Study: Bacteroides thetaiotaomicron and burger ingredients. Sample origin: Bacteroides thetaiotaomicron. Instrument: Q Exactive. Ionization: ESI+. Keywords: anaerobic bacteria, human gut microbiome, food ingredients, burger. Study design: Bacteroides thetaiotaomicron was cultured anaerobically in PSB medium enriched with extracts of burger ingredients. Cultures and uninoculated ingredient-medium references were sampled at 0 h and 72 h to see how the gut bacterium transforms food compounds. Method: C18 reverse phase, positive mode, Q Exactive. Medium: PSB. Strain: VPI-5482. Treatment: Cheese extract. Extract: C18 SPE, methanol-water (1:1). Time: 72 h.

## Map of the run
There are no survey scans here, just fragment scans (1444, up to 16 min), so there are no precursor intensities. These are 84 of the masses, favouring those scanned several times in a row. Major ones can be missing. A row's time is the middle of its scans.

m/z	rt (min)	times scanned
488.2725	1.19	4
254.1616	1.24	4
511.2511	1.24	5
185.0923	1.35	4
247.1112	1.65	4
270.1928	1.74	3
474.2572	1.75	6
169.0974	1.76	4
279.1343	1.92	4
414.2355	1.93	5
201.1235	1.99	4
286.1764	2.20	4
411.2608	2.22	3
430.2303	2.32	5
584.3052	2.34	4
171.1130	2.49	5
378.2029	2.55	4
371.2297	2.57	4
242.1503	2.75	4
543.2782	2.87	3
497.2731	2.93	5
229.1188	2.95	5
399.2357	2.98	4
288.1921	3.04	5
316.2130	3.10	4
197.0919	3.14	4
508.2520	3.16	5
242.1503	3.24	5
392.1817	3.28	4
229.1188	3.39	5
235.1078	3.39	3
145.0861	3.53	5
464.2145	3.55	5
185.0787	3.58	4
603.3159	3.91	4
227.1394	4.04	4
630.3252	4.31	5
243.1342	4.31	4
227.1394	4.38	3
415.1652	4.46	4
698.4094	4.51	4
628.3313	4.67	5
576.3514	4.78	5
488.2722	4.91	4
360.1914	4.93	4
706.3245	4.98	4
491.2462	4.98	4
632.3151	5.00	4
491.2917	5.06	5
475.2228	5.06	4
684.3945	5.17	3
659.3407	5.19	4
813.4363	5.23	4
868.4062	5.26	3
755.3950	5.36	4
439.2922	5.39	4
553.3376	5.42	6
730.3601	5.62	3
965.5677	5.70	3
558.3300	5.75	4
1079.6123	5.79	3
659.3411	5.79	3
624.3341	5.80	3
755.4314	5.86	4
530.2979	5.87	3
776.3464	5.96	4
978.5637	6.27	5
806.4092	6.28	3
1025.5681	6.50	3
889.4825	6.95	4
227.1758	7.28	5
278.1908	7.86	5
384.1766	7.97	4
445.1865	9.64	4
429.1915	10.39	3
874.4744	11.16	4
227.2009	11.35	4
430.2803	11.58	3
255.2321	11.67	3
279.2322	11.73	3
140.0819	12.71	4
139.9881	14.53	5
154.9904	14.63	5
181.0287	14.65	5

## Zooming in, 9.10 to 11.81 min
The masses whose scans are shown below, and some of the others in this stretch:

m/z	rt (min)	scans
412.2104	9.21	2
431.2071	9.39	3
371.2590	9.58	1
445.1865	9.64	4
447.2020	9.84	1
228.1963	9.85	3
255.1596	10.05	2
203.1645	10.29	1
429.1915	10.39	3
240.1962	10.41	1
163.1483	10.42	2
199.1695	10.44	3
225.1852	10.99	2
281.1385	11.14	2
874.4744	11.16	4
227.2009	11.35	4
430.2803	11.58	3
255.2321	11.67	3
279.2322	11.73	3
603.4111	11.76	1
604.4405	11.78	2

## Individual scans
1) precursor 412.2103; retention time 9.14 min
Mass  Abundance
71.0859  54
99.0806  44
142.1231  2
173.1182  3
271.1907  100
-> Composition C17H35NO8P+; not identified further. Class: Glycerophospholipids.
Fragment ions:
- 71.0859 C5H11+
- 99.0806 C6H11O+
- 271.1907 C15H27O4+ loss of C2H8NO4P

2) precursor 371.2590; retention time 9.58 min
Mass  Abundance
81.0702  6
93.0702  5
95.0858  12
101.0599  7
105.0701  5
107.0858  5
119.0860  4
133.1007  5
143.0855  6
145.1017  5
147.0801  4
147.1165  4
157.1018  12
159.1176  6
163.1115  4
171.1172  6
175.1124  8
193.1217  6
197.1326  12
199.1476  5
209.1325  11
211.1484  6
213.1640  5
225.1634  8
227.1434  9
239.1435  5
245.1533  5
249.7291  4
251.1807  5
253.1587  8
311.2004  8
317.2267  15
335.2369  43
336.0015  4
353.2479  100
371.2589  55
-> Composition C24H35O3+; not identified further. Class: Steroids and steroid derivatives.
Fragment ions:
- 81.0702 C6H9+
- 93.0702 C7H9+
- 95.0858 C7H11+
- 101.0599 C5H9O2+
- 105.0701 C8H9+
- 107.0858 C8H11+
- 119.0860 C9H11+
- 133.1007 C10H13+
- 143.0855 C11H11+
- 145.1017 C11H13+
- 147.0801 C10H11O+
- 147.1165 C11H15+
- 157.1018 C12H13+
- 159.1176 C12H15+
- 163.1115 C11H15O+
- 171.1172 C13H15+
- 175.1124 C12H15O+ loss of C12H20O2
- 193.1217 C12H17O2+ loss of C12H18O
- 197.1326 C15H17+ loss of C9H18O3
- 199.1476 C15H19+ loss of C9H16O3
- 209.1325 C16H17+ loss of C8H18O3
- 211.1484 C16H19+ loss of C8H16O3
- 213.1640 C16H21+ loss of C8H14O3
- 225.1634 C17H21+ loss of C7H14O3
- 227.1434 C16H19O+ loss of C8H16O2
- 239.1435 C17H19O+ loss of C7H16O2
- 245.1533 C16H21O2+ loss of C8H14O
- 251.1807 C19H23+ loss of C5H12O3
- 253.1587 C18H21O+ loss of C6H14O2
- 311.2004 C21H27O2+ loss of C3H8O
- 317.2267 C24H29+ loss of 3 H2O
- 335.2369 C24H31O+ loss of 2 H2O
- 353.2479 C24H33O2+ loss of H2O
- 371.2589 precursor

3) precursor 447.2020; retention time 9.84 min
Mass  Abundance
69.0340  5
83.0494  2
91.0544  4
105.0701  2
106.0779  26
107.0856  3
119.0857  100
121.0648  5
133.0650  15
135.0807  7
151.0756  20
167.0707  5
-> Ion C24H31O8+, likely [M+H]+ of C24H30O8; structure open.
Ranked candidates for C24H30O8 [M+H]+:
- COc1ccc(C2OC3COC(c4ccc(C)c(C)c4)OC3C(C(O)CO)O2)cc1OC 0.13
- COc1ccc(C2OCC3OC(c4ccc(C)c(C)c4)OC(C(O)CO)C3O2)cc1OC 0.09
- something else 0.78
Fragment ions:
- 69.0340 C4H5O+
- 91.0544 C7H7+
- 106.0779 C8H10+•
- 119.0857 C9H11+
- 121.0648 C8H9O+
- 133.0650 C9H9O+
- 135.0807 C9H11O+
- 151.0756 C9H11O2+
- 167.0707 C9H11O3+

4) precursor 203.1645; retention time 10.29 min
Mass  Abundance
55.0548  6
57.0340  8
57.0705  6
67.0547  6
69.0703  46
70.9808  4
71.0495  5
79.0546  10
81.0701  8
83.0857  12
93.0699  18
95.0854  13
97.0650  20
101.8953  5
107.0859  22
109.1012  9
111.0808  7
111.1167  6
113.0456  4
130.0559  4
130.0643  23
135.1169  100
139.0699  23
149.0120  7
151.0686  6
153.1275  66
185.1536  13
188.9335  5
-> Ion C11H23O3+, likely [M+H]+ of C11H22O3; structure open. Class: Fatty Acyls.
Ranked candidates for C11H22O3 [M+H]+:
- methyl 10-hydroxydecanoate, COC(=O)CCCCCCCCCO 0.11
- something else 0.89
Fragment ions:
- 55.0548 C4H7+ loss of C7H16O3
- 57.0340 C3H5O+ loss of C8H18O2
- 57.0705 C4H9+ loss of C7H14O3
- 67.0547 C5H7+
- 69.0703 C5H9+ loss of C6H14O3
- 71.0495 C4H7O+ loss of C7H16O2
- 79.0546 C6H7+
- 81.0701 C6H9+
- 83.0857 C6H11+ loss of C5H12O3
- 93.0699 C7H9+
- 95.0854 C7H11+
- 97.0650 C6H9O+
- 107.0859 C8H11+
- 109.1012 C8H13+
- 111.0808 C7H11O+
- 111.1167 C8H15+ loss of C3H8O3
- 135.1169 C10H15+
- 153.1275 C10H17O+
- 185.1536 C11H21O2+ loss of H2O

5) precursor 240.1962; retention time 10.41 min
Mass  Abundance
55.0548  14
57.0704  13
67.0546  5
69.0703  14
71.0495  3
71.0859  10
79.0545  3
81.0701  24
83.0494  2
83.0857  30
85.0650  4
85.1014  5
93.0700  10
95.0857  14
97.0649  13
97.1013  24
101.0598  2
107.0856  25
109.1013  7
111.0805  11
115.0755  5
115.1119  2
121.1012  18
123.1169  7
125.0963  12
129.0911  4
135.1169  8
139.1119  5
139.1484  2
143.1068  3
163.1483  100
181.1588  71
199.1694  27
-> Best ion formula, uncertain: C14H26NO2+.
Fragment ions:
- 55.0548 C4H7+ loss of C10H19NO2
- 57.0704 C4H9+ loss of C10H17NO2
- 67.0546 C5H7+ loss of C9H19NO2
- 69.0703 C5H9+ loss of C9H17NO2
- 71.0859 C5H11+ loss of C9H15NO2
- 81.0701 C6H9+ loss of C8H17NO2
- 83.0857 C6H11+ loss of C8H15NO2
- 85.1014 C6H13+ loss of C8H13NO2
- 93.0700 C7H9+ loss of C7H17NO2
- 95.0857 C7H11+ loss of C7H15NO2
- 97.0649 C6H9O+ loss of C8H17NO
- 97.1013 C7H13+ loss of C7H13NO2
- 107.0856 C8H11+ loss of C6H15NO2
- 109.1013 C8H13+ loss of C6H13NO2
- 111.0805 C7H11O+ loss of C7H15NO
- 115.0755 C6H11O2+ loss of C8H15N
- 121.1012 C9H13+ loss of C5H13NO2
- 123.1169 C9H15+ loss of C5H11NO2
- 125.0963 C8H13O+ loss of C6H13NO
- 129.0911 C7H13O2+ loss of C7H13N
- 135.1169 C10H15+ loss of C4H11NO2
- 139.1119 C9H15O+ loss of C5H11NO
- 163.1483 C12H19+ loss of C2H7NO2
- 181.1588 C12H21O+ loss of C2H5NO
- 199.1694 C12H23O2+ loss of C2H3N

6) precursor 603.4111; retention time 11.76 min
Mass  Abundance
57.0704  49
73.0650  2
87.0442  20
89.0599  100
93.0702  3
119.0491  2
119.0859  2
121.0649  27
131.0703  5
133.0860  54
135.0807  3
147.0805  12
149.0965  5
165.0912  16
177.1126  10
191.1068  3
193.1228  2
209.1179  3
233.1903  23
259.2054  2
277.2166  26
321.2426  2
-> [M+H]+ of C32H58O10; best candidate, uncertain: Igepal CA, CC(C)(C)CC(C)(C)c1ccc(OCCOCCOCCOCCOCCOCCOCCOCCOCCO)cc1. Class: Benzene and substituted derivatives.
Ranked candidates for C32H58O10 [M+H]+:
- Igepal CA, CC(C)(C)CC(C)(C)c1ccc(OCCOCCOCCOCCOCCOCCOCCOCCOCCO)cc1 0.58
- something else 0.42
Fragment ions:
- 57.0704 C4H9+
- 87.0442 C4H7O2+
- 89.0599 C4H9O2+
- 121.0649 C8H9O+
- 131.0703 C6H11O3+
- 133.0860 C6H13O3+
- 147.0805 C10H11O+
- 149.0965 C10H13O+
- 165.0912 C10H13O2+
- 177.1126 C8H17O4+
- 233.1903 C16H25O+
- 277.2166 C18H29O2+

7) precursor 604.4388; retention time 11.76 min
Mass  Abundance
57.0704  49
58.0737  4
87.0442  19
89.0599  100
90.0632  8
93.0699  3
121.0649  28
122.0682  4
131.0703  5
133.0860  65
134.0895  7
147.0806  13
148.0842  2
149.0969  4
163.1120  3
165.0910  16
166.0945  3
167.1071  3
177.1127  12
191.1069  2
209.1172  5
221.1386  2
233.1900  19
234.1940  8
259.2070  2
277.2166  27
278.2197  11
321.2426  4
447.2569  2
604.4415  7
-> Small ions: 133.0860 C6H13O3+, 131.0703 C6H11O3+, 121.0649 C8H9O+, 89.0599 C4H9O2+, 87.0442 C4H7O2+, 57.0704 C4H9+. Commonly read as 133.0860 (polyethylene glycol unit), 89.0599 (polyethylene glycol unit), though other structures fit. No formula scored well. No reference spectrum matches.

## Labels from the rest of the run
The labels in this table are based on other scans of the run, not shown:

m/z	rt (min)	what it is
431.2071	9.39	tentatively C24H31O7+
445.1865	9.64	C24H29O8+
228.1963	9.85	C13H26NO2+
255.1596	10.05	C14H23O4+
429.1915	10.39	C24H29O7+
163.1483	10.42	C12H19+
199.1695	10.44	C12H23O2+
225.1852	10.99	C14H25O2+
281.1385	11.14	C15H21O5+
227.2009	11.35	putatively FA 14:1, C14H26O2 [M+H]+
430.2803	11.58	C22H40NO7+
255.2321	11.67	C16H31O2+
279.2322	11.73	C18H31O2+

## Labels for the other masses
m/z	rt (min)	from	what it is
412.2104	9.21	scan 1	C17H35NO8P+
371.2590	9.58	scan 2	C24H35O3+
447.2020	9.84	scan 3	probably C24H30O8 [M+H]+
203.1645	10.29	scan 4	probably C11H22O3 [M+H]+
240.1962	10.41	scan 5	tentatively C14H26NO2+
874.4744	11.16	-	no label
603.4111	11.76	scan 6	tentatively Igepal CA, C32H58O10 [M+H]+, usually a lab contaminant
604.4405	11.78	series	probably a PEG-type polymer or detergent, in a series 44.026 Da apart in neutral mass